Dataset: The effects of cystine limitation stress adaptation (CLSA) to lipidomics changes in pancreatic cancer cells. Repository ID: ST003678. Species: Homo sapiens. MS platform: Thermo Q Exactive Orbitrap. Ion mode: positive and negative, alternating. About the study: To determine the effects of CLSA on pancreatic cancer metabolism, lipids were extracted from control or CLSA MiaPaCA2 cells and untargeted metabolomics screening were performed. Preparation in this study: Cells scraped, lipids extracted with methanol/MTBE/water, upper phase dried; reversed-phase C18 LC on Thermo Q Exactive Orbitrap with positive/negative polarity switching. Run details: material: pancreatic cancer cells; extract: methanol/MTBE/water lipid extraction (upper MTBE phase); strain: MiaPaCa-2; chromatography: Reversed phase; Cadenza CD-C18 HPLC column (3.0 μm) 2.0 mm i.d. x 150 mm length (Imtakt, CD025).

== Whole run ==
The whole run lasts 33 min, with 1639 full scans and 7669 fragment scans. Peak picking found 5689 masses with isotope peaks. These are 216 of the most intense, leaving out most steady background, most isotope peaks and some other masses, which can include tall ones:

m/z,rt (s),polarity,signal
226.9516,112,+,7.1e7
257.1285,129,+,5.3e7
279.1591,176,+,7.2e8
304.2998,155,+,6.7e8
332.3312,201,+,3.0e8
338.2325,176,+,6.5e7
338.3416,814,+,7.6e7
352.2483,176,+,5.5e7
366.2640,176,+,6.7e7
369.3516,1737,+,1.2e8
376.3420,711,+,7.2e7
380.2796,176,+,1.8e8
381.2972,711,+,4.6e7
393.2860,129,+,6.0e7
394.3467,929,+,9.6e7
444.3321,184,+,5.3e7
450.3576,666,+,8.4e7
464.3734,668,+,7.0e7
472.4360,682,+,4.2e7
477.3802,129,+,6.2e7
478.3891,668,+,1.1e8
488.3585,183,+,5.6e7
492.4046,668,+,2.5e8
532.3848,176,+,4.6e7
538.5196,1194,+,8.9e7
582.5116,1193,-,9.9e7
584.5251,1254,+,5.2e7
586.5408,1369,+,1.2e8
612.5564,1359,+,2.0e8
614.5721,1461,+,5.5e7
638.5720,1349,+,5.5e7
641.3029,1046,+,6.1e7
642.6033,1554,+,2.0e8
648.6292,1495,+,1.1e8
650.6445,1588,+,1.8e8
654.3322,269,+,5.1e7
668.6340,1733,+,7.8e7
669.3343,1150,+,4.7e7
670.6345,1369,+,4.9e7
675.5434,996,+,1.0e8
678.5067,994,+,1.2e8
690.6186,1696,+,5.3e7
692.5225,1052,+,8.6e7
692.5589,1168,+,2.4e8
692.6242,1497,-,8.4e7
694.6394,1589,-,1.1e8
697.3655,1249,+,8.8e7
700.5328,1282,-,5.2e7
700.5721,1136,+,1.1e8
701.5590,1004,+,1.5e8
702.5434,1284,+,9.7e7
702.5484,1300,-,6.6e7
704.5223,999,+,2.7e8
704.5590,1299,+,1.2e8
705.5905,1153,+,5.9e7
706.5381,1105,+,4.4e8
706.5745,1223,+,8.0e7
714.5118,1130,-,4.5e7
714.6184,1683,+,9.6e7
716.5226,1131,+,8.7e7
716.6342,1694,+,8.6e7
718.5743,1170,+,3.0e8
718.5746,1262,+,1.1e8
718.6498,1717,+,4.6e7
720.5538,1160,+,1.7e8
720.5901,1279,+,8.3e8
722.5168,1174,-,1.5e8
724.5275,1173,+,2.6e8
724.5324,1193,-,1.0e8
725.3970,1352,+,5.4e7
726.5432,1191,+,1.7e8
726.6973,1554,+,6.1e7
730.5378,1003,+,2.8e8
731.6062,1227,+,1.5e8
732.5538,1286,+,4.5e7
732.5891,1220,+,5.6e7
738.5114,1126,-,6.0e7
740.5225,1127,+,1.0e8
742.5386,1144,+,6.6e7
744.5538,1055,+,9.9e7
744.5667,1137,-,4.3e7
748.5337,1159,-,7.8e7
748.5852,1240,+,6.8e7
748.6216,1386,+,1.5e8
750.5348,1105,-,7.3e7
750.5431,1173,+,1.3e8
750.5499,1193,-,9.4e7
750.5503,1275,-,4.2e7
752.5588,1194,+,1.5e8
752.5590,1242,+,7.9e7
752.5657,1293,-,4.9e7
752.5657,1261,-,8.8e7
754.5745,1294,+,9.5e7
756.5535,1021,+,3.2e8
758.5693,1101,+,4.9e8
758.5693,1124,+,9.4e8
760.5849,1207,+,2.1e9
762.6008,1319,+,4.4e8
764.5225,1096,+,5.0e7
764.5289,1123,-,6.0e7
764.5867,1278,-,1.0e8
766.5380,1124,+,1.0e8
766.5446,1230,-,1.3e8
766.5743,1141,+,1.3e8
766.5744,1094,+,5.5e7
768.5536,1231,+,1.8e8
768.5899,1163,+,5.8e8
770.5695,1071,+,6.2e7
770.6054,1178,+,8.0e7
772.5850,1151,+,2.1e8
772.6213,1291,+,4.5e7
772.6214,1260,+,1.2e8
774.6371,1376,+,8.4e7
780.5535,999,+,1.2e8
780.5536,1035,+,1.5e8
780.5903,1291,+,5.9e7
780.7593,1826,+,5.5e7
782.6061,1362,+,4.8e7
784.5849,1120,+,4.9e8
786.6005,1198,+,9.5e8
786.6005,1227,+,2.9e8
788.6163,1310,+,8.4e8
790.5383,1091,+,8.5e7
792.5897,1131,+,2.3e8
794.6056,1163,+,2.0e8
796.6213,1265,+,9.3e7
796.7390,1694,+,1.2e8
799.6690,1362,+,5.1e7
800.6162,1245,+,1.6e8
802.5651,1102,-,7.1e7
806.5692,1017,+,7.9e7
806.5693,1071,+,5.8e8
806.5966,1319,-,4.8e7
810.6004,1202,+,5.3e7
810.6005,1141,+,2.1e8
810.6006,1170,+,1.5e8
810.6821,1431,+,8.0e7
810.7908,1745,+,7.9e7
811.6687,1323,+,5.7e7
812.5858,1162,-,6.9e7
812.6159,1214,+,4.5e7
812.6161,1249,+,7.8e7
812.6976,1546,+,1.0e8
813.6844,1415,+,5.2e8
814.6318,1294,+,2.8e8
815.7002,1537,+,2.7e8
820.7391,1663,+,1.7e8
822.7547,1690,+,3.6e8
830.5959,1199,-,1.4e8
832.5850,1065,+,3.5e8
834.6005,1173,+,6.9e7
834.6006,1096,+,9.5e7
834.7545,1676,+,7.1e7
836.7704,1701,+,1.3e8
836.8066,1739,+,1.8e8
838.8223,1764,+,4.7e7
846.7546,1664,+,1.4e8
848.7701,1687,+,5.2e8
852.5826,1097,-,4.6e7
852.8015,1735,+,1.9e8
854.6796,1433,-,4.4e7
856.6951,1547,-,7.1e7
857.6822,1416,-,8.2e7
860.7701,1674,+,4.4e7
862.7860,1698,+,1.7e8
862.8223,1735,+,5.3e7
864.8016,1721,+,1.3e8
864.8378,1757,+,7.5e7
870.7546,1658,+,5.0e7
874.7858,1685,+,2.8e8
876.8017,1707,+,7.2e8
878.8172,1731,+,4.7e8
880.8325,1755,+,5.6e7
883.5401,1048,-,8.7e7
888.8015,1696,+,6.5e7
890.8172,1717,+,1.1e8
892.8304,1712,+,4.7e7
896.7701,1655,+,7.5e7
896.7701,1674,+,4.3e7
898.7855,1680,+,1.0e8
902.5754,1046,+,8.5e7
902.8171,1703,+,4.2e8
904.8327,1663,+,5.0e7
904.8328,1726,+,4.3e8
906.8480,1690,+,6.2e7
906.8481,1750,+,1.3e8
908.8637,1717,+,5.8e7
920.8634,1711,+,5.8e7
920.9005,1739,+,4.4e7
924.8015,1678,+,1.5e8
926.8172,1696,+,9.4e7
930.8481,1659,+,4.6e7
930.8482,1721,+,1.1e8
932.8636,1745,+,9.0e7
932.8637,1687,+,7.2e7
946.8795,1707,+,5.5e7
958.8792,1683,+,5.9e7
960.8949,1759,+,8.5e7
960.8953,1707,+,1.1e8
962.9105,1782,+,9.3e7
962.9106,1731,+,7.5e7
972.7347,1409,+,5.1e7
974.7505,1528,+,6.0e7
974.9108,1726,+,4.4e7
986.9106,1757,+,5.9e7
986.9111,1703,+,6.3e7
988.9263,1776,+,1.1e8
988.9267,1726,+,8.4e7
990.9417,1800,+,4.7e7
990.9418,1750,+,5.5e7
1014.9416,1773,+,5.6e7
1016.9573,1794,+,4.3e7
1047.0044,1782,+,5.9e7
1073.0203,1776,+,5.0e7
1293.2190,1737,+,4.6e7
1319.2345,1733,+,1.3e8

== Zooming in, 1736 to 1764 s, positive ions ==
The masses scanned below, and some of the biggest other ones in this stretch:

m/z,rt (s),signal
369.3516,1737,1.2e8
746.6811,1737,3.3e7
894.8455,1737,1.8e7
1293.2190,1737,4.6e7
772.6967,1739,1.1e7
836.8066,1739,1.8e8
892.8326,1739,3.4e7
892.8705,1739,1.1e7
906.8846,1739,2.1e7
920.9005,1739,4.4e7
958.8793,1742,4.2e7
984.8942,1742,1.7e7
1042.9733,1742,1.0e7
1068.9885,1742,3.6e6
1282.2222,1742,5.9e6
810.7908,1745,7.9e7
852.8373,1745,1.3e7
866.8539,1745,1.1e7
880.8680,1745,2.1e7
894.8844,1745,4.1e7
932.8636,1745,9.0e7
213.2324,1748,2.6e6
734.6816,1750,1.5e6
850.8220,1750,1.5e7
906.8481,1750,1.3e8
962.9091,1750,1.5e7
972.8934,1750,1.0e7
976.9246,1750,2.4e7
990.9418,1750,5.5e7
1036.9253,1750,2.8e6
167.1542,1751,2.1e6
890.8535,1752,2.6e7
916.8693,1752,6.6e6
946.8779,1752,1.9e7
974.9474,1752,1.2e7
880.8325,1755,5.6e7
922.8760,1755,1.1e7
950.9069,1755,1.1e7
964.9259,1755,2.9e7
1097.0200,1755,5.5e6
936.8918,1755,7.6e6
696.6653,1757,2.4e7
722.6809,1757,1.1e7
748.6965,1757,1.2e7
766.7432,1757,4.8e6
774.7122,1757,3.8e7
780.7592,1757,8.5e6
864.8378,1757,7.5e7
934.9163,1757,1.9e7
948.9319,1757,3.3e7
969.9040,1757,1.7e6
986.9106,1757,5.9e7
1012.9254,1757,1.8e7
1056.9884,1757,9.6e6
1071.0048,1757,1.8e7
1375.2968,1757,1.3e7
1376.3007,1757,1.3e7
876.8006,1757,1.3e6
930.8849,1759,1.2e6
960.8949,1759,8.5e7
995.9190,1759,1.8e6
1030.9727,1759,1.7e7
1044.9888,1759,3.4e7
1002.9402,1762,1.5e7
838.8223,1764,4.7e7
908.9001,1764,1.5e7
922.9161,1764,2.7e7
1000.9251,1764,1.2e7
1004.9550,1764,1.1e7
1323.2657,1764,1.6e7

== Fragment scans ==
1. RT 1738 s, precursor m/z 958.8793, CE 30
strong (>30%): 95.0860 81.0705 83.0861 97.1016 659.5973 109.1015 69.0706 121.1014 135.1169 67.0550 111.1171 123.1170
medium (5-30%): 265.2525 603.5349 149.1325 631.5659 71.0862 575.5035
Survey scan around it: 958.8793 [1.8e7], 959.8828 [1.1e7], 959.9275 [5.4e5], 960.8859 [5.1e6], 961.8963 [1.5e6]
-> Tentative composition C61H116NO6+.
Annotated peaks: 659.5973 C43H79O4+ | 631.5659 C41H75O4+ | 603.5349 C39H71O4+ | 575.5035 C37H67O4+ | 265.2525 C18H33O+ | 149.1325 C11H17+ | 135.1169 C10H15+ | 123.1170 C9H15+ | 121.1014 C9H13+ | 111.1171 C8H15+ | 109.1015 C8H13+ | 97.1016 C7H13+ | 95.0860 C7H11+ | 83.0861 C6H11+ | 81.0705 C6H9+ | 71.0862 C5H11+ | 69.0706 C5H9+ | 67.0550 C5H7+

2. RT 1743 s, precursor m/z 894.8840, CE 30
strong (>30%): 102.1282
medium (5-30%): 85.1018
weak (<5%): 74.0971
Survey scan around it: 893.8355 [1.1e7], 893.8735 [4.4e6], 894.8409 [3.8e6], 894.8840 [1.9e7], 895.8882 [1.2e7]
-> Small ions: 102.1282 C6H16N+, 85.1018 C6H13+. No formula scored well. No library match.

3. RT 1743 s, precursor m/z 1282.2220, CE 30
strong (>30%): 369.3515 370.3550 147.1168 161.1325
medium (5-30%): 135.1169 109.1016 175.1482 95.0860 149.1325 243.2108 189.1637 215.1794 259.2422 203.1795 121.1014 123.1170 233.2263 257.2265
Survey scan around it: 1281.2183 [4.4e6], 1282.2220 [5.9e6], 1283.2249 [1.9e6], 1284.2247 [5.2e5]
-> Small ions: 161.1325 C12H17+, 149.1325 C11H17+, 147.1168 C11H15+, 135.1169 C10H15+, 123.1170 C9H15+, 121.1014 C9H13+, 109.1016 C8H13+, 95.0860 C7H11+. No formula scored well. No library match.

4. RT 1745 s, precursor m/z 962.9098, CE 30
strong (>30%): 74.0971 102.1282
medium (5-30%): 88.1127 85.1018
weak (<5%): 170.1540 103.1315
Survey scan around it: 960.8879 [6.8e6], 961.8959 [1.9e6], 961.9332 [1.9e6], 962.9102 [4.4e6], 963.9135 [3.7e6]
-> The ion is C61H120NO6+. Estimated probability 0.97.
Annotated peaks: 170.1540 C10H20NO+ | 85.1018 C6H13+

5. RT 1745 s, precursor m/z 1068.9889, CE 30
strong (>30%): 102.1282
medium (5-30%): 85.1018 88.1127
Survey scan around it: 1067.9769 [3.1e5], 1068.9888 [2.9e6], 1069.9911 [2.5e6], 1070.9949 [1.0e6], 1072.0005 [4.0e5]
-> Tentative composition C69H130NO6+. This spectrum alone may not be enough to confirm it. Estimated probability 0.77.
Annotated peaks: 85.1018 C6H13+

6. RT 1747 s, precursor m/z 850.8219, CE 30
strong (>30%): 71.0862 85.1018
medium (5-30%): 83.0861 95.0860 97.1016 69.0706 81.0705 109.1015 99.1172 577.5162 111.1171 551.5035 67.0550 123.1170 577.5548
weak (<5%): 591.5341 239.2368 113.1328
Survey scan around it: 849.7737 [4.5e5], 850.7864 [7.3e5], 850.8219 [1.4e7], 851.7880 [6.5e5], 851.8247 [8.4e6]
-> C54H108NO5+; most likely C54H104O5 as [M+NH4]+. No structure assigned. Estimated probability 0.89.
Annotated peaks: 577.5548 C38H73O3+ | 551.5035 C35H67O4+ | 239.2368 C16H31O+ | 123.1170 C9H15+ | 113.1328 C8H17+ | 111.1171 C8H15+ | 109.1015 C8H13+ | 99.1172 C7H15+ | 97.1016 C7H13+ | 95.0860 C7H11+ | 85.1018 C6H13+ | 83.0861 C6H11+ | 81.0705 C6H9+ | 71.0862 C5H11+ | 69.0706 C5H9+ | 67.0550 C5H7+

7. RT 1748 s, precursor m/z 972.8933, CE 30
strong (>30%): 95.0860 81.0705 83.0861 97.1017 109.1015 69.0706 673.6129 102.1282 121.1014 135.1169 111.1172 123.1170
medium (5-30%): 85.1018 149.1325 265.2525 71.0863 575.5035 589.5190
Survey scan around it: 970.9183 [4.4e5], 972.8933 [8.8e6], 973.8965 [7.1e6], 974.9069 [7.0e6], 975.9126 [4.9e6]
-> The ion is C62H118NO6+. Estimated probability 0.98. Likely class: Glycerolipids.
Annotated peaks: 673.6129 C44H81O4+ | 589.5190 C38H69O4+ | 575.5035 C37H67O4+ | 265.2525 C18H33O+ | 149.1325 C11H17+ | 135.1169 C10H15+ | 123.1170 C9H15+ | 121.1014 C9H13+ | 111.1172 C8H15+ | 109.1015 C8H13+ | 97.1017 C7H13+ | 95.0860 C7H11+ | 85.1018 C6H13+ | 83.0861 C6H11+ | 81.0705 C6H9+ | 71.0863 C5H11+ | 69.0706 C5H9+

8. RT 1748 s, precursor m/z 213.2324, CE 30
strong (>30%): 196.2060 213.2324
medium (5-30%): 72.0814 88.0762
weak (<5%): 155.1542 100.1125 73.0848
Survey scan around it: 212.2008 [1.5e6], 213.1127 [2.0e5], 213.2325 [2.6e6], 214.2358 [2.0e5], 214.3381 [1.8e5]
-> C13H29N2+; most likely C13H28N2 as [M+H]+. No structure assigned. Estimated probability 0.96. Likely class: Organonitrogen compounds.
Annotated peaks: 213.2324 C13H29N2+ precursor | 196.2060 C13H26N+ | 155.1542 C9H19N2+ | 100.1125 C6H14N+ | 72.0814 C4H10N+

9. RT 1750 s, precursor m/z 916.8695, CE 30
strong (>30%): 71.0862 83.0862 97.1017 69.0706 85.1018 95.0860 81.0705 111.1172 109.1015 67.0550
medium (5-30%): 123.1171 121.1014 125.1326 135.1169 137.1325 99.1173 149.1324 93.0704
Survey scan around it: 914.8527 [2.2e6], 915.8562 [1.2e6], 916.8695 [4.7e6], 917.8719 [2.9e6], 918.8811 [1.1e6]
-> Tentative composition C59H114NO5+.
Annotated peaks: 149.1324 C11H17+ | 137.1325 C10H17+ | 135.1169 C10H15+ | 125.1326 C9H17+ | 123.1171 C9H15+ | 121.1014 C9H13+ | 111.1172 C8H15+ | 109.1015 C8H13+ | 99.1173 C7H15+ | 97.1017 C7H13+ | 95.0860 C7H11+ | 93.0704 C7H9+ | 85.1018 C6H13+ | 83.0862 C6H11+ | 81.0705 C6H9+ | 71.0862 C5H11+ | 69.0706 C5H9+ | 67.0550 C5H7+

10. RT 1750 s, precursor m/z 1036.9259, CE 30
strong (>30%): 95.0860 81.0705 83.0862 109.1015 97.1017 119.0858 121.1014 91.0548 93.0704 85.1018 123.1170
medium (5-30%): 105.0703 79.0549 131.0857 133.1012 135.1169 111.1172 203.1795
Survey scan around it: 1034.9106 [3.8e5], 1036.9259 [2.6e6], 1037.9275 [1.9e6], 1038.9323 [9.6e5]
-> The ion is C67H122NO6+. Estimated probability 0.96. Likely class: Glycerolipids.
Annotated peaks: 203.1795 C15H23+ | 135.1169 C10H15+ | 133.1012 C10H13+ | 131.0857 C10H11+ | 123.1170 C9H15+ | 121.1014 C9H13+ | 119.0858 C9H11+ | 111.1172 C8H15+ | 109.1015 C8H13+ | 105.0703 C8H9+ | 97.1017 C7H13+ | 95.0860 C7H11+ | 93.0704 C7H9+ | 91.0548 C7H7+ | 85.1018 C6H13+ | 83.0862 C6H11+ | 81.0705 C6H9+ | 79.0549 C6H7+

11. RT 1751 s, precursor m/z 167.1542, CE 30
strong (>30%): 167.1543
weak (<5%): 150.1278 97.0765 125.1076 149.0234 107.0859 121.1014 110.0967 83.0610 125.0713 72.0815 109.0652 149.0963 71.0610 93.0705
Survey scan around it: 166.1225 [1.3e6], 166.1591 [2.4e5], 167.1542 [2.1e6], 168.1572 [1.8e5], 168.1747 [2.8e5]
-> The ion is C10H19N2+. Estimated probability 0.94.
Annotated peaks: 167.1543 C10H19N2+ precursor | 150.1278 C10H16N+ | 125.1076 C7H13N2+ | 121.1014 C9H13+ | 110.0967 C7H12N+ | 107.0859 C8H11+ | 97.0765 C5H9N2+ | 93.0705 C7H9+ | 83.0610 C4H7N2+ | 72.0815 C4H10N+ | 71.0610 C3H7N2+

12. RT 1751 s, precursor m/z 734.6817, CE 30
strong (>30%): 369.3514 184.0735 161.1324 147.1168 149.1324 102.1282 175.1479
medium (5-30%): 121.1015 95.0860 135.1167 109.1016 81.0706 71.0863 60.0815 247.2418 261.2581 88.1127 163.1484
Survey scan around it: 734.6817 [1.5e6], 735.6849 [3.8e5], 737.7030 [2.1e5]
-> Level 4: C50H88NO2+.
Annotated peaks: 369.3514 C27H45+ | 261.2581 C19H33+ | 247.2418 C18H31+ | 175.1479 C13H19+ | 163.1484 C12H19+ | 161.1324 C12H17+ | 149.1324 C11H17+ | 147.1168 C11H15+ | 135.1167 C10H15+ | 121.1015 C9H13+ | 109.1016 C8H13+ | 95.0860 C7H11+ | 81.0706 C6H9+ | 71.0863 C5H11+

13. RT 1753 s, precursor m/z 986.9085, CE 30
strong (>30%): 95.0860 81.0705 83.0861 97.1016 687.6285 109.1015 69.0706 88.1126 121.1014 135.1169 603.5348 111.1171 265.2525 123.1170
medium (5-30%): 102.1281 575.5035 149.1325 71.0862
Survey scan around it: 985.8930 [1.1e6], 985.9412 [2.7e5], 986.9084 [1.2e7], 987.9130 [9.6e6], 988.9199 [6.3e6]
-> The ion is C63H120NO6+. Estimated probability 1.00.
Annotated peaks: 687.6285 C45H83O4+ | 603.5348 C39H71O4+ | 575.5035 C37H67O4+ | 265.2525 C18H33O+ | 149.1325 C11H17+ | 135.1169 C10H15+ | 123.1170 C9H15+ | 121.1014 C9H13+ | 111.1171 C8H15+ | 109.1015 C8H13+ | 97.1016 C7H13+ | 95.0860 C7H11+ | 83.0861 C6H11+ | 81.0705 C6H9+ | 71.0862 C5H11+ | 69.0706 C5H9+

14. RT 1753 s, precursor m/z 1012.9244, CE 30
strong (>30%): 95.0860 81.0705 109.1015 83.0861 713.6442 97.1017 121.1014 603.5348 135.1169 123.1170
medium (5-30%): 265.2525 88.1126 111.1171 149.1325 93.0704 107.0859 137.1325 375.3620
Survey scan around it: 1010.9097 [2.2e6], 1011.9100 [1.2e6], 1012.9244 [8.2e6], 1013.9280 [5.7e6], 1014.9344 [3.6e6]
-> The ion is C65H122NO6+. Estimated probability 0.99. Likely class: Glycerolipids.
Annotated peaks: 713.6442 C47H85O4+ | 603.5348 C39H71O4+ | 375.3620 C26H47O+ | 265.2525 C18H33O+ | 149.1325 C11H17+ | 137.1325 C10H17+ | 135.1169 C10H15+ | 123.1170 C9H15+ | 121.1014 C9H13+ | 111.1171 C8H15+ | 109.1015 C8H13+ | 107.0859 C8H11+ | 97.1017 C7H13+ | 95.0860 C7H11+ | 93.0704 C7H9+ | 83.0861 C6H11+ | 81.0705 C6H9+

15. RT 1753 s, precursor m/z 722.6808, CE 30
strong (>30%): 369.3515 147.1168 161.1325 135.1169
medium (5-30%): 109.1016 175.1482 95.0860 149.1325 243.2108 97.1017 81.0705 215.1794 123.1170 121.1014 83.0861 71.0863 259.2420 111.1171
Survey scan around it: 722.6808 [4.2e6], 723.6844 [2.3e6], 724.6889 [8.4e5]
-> Fragments are those of a cholesteryl ester. Mass fits CE 22:2, C49H84O2, as [M+NH4]+.
Annotated peaks: 369.3515 C27H45+ | 259.2420 C19H31+ | 243.2108 C18H27+ | 215.1794 C16H23+ | 175.1482 C13H19+ | 161.1325 C12H17+ | 149.1325 C11H17+ | 147.1168 C11H15+ | 135.1169 C10H15+ | 123.1170 C9H15+ | 121.1014 C9H13+ | 111.1171 C8H15+ | 109.1016 C8H13+ | 97.1017 C7H13+ | 95.0860 C7H11+ | 83.0861 C6H11+ | 81.0705 C6H9+ | 71.0863 C5H11+

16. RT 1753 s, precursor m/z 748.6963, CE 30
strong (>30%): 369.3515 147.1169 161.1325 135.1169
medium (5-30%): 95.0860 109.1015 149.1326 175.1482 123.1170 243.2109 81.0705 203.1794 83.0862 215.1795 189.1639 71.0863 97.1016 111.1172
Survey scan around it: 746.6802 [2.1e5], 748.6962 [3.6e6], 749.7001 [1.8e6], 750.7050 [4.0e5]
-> Fragments are those of a cholesteryl ester. Mass fits CE 24:3, C51H86O2, as [M+NH4]+. The chain is known only by its carbons and double bonds.
Annotated peaks: 369.3515 C27H45+ | 243.2109 C18H27+ | 215.1795 C16H23+ | 203.1794 C15H23+ | 189.1639 C14H21+ | 175.1482 C13H19+ | 161.1325 C12H17+ | 149.1326 C11H17+ | 147.1169 C11H15+ | 135.1169 C10H15+ | 123.1170 C9H15+ | 111.1172 C8H15+ | 109.1015 C8H13+ | 97.1016 C7H13+ | 95.0860 C7H11+ | 83.0862 C6H11+ | 81.0705 C6H9+ | 71.0863 C5H11+

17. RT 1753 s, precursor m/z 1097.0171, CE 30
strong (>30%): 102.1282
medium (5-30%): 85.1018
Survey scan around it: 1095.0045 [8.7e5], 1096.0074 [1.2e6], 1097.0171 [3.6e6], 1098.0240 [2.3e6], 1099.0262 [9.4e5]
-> Tentative composition C71H134NO6+. Estimated probability 0.56.
Annotated peaks: 85.1018 C6H13+

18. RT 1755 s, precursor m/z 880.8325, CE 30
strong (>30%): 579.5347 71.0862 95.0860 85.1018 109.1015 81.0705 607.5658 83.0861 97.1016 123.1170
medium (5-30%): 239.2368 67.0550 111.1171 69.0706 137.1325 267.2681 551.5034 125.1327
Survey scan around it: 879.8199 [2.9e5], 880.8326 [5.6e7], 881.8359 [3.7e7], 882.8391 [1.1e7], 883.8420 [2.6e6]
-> Level 3: TG 52:0 | C55H106O6 | [M+NH4]+. Only the total of carbons and double bonds is known.
Annotated peaks: 607.5658 C39H75O4+ | 579.5347 C37H71O4+ | 551.5034 C35H67O4+ | 267.2681 C18H35O+ | 239.2368 C16H31O+ | 137.1325 C10H17+ | 125.1327 C9H17+ | 123.1170 C9H15+ | 111.1171 C8H15+ | 109.1015 C8H13+ | 97.1016 C7H13+ | 95.0860 C7H11+ | 85.1018 C6H13+ | 83.0861 C6H11+ | 81.0705 C6H9+ | 71.0862 C5H11+ | 69.0706 C5H9+ | 67.0550 C5H7+

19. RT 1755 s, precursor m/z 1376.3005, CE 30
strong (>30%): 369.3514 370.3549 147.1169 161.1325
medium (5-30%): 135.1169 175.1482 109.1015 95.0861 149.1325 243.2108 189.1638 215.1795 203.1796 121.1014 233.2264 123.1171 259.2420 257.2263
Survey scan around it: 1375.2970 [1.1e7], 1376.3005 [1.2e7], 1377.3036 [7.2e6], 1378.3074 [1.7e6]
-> Small ions: 161.1325 C12H17+, 149.1325 C11H17+, 147.1169 C11H15+, 135.1169 C10H15+, 123.1171 C9H15+, 121.1014 C9H13+, 109.1015 C8H13+, 95.0861 C7H11+. No formula scored well. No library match.

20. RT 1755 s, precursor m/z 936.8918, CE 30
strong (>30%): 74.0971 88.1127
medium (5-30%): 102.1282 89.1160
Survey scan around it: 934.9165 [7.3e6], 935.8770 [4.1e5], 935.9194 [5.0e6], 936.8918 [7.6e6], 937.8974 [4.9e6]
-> Small ions: 102.1282 C6H16N+, 88.1127 C5H14N+, 74.0971 C4H12N+. No formula scored well. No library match.

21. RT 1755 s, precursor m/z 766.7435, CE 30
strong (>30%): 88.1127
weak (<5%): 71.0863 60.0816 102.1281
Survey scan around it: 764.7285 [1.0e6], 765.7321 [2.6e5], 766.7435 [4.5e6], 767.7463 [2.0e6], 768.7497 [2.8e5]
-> Tentative composition C52H96NO2+. Estimated probability 0.74.
Annotated peaks: 88.1127 C5H14N+ | 71.0863 C5H11+ | 60.0816 C3H10N+

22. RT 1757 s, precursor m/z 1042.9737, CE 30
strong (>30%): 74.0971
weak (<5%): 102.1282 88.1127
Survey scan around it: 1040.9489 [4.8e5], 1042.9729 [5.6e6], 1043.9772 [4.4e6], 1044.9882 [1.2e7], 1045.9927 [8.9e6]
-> Tentative composition C67H128NO6+. Estimated probability 0.83. Likely class: Glycerolipids.

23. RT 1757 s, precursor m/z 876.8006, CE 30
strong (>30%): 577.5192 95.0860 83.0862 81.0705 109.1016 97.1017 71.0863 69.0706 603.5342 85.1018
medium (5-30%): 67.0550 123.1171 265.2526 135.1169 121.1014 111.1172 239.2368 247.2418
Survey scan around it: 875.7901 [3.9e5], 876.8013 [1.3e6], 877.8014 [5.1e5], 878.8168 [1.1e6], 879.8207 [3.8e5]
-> Level 3: TG 52:2 | C55H102O6 | [M+NH4]+.
Annotated peaks: 603.5342 C39H71O4+ | 577.5192 C37H69O4+ | 265.2526 C18H33O+ | 247.2418 C18H31+ | 239.2368 C16H31O+ | 135.1169 C10H15+ | 123.1171 C9H15+ | 121.1014 C9H13+ | 111.1172 C8H15+ | 109.1016 C8H13+ | 97.1017 C7H13+ | 95.0860 C7H11+ | 85.1018 C6H13+ | 83.0862 C6H11+ | 81.0705 C6H9+ | 71.0863 C5H11+ | 69.0706 C5H9+ | 67.0550 C5H7+

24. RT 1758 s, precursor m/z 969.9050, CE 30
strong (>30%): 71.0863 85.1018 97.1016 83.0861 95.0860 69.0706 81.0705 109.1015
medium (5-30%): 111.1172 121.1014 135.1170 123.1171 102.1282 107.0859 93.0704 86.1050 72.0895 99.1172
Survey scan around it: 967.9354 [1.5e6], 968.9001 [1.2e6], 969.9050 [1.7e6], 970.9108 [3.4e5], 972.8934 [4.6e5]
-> Tentative composition C63H118NO5+.

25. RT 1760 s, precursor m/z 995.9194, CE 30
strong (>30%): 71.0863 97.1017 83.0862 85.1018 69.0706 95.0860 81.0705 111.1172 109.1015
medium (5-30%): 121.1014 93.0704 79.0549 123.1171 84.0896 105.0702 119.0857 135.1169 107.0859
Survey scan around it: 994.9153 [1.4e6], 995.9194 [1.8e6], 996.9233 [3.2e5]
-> Small ions: 135.1169 C10H15+, 123.1171 C9H15+, 121.1014 C9H13+, 119.0857 C9H11+, 111.1172 C8H15+, 109.1015 C8H13+, 107.0859 C8H11+, 105.0702 C8H9+, 97.1017 C7H13+, 95.0860 C7H11+, 93.0704 C7H9+, 85.1018 C6H13+, 83.0862 C6H11+, 81.0705 C6H9+, 79.0549 C6H7+, 71.0863 C5H11+, 69.0706 C5H9+. No formula scored well. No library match.

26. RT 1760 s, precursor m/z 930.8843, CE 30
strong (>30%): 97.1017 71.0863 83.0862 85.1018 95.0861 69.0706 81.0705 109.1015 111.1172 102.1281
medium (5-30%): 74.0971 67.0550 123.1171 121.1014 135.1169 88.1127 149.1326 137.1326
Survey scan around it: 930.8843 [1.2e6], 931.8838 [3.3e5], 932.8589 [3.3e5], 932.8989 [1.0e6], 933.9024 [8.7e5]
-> Small ions: 149.1326 C11H17+, 137.1326 C10H17+, 135.1169 C10H15+, 123.1171 C9H15+, 121.1014 C9H13+, 111.1172 C8H15+, 109.1015 C8H13+, 102.1281 C6H16N+, 97.1017 C7H13+, 95.0861 C7H11+, 88.1127 C5H14N+, 85.1018 C6H13+, 83.0862 C6H11+, 81.0705 C6H9+, 74.0971 C4H12N+, 71.0863 C5H11+, 69.0706 C5H9+, 67.0550 C5H7+. No formula scored well. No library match.

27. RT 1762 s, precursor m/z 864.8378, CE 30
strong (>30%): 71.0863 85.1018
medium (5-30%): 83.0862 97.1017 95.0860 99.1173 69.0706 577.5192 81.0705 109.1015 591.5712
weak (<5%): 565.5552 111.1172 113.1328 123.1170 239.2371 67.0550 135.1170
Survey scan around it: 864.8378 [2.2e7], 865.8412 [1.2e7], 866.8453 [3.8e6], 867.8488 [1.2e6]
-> Tentative composition C55H110NO5+.
Annotated peaks: 591.5712 C39H75O3+ | 565.5552 C37H73O3+ | 111.1172 C8H15+ | 109.1015 C8H13+ | 99.1173 C7H15+ | 97.1017 C7H13+ | 95.0860 C7H11+ | 85.1018 C6H13+ | 83.0862 C6H11+ | 81.0705 C6H9+ | 71.0863 C5H11+ | 69.0706 C5H9+

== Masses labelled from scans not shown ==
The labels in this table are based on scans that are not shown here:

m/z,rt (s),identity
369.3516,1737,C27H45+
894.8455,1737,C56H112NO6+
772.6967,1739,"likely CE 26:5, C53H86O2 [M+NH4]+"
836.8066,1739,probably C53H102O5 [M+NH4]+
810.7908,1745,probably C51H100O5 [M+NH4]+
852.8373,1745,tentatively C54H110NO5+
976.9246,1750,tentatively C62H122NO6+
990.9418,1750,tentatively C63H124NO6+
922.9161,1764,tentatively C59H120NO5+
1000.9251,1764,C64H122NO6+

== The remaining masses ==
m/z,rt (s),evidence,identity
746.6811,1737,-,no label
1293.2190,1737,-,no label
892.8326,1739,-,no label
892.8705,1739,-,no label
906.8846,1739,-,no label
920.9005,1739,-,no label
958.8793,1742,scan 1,tentatively C61H116NO6+
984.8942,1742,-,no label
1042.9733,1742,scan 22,tentatively C67H128NO6+
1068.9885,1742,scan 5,tentatively C69H130NO6+
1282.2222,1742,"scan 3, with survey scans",probably an isotope peak of 1281.2189
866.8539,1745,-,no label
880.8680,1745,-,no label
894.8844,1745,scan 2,no label
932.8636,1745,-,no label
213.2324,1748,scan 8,probably C13H28N2 [M+H]+
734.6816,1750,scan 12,C50H88NO2+
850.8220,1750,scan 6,probably C54H104O5 [M+NH4]+
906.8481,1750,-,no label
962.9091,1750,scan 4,C61H120NO6+
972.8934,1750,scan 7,C62H118NO6+
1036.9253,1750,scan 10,C67H122NO6+
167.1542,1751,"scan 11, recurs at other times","C10H19N2+ (perhaps background, or a peak's tail)"
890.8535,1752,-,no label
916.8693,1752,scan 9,tentatively C59H114NO5+
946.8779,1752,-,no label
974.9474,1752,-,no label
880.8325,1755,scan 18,"TG 52:0, C55H106O6 [M+NH4]+"
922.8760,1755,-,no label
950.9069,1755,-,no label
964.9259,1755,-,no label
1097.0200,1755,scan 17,tentatively C71H134NO6+
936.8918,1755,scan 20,no label
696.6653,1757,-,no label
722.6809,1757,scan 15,"CE 22:2, C49H84O2 [M+NH4]+"
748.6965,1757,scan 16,"CE 24:3, C51H86O2 [M+NH4]+"
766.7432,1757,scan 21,tentatively C52H96NO2+
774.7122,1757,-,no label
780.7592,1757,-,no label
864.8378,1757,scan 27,tentatively C55H110NO5+
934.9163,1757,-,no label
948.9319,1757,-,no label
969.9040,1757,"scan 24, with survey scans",probably an isotope peak of 968.9000
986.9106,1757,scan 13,C63H120NO6+
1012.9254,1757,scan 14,C65H122NO6+
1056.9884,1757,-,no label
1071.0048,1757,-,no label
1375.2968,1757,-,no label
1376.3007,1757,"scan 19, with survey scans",probably an isotope peak of 1375.2968
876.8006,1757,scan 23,"TG 52:2, C55H102O6 [M+NH4]+"
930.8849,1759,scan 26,no label
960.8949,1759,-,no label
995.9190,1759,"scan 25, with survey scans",probably an isotope peak of 994.9163
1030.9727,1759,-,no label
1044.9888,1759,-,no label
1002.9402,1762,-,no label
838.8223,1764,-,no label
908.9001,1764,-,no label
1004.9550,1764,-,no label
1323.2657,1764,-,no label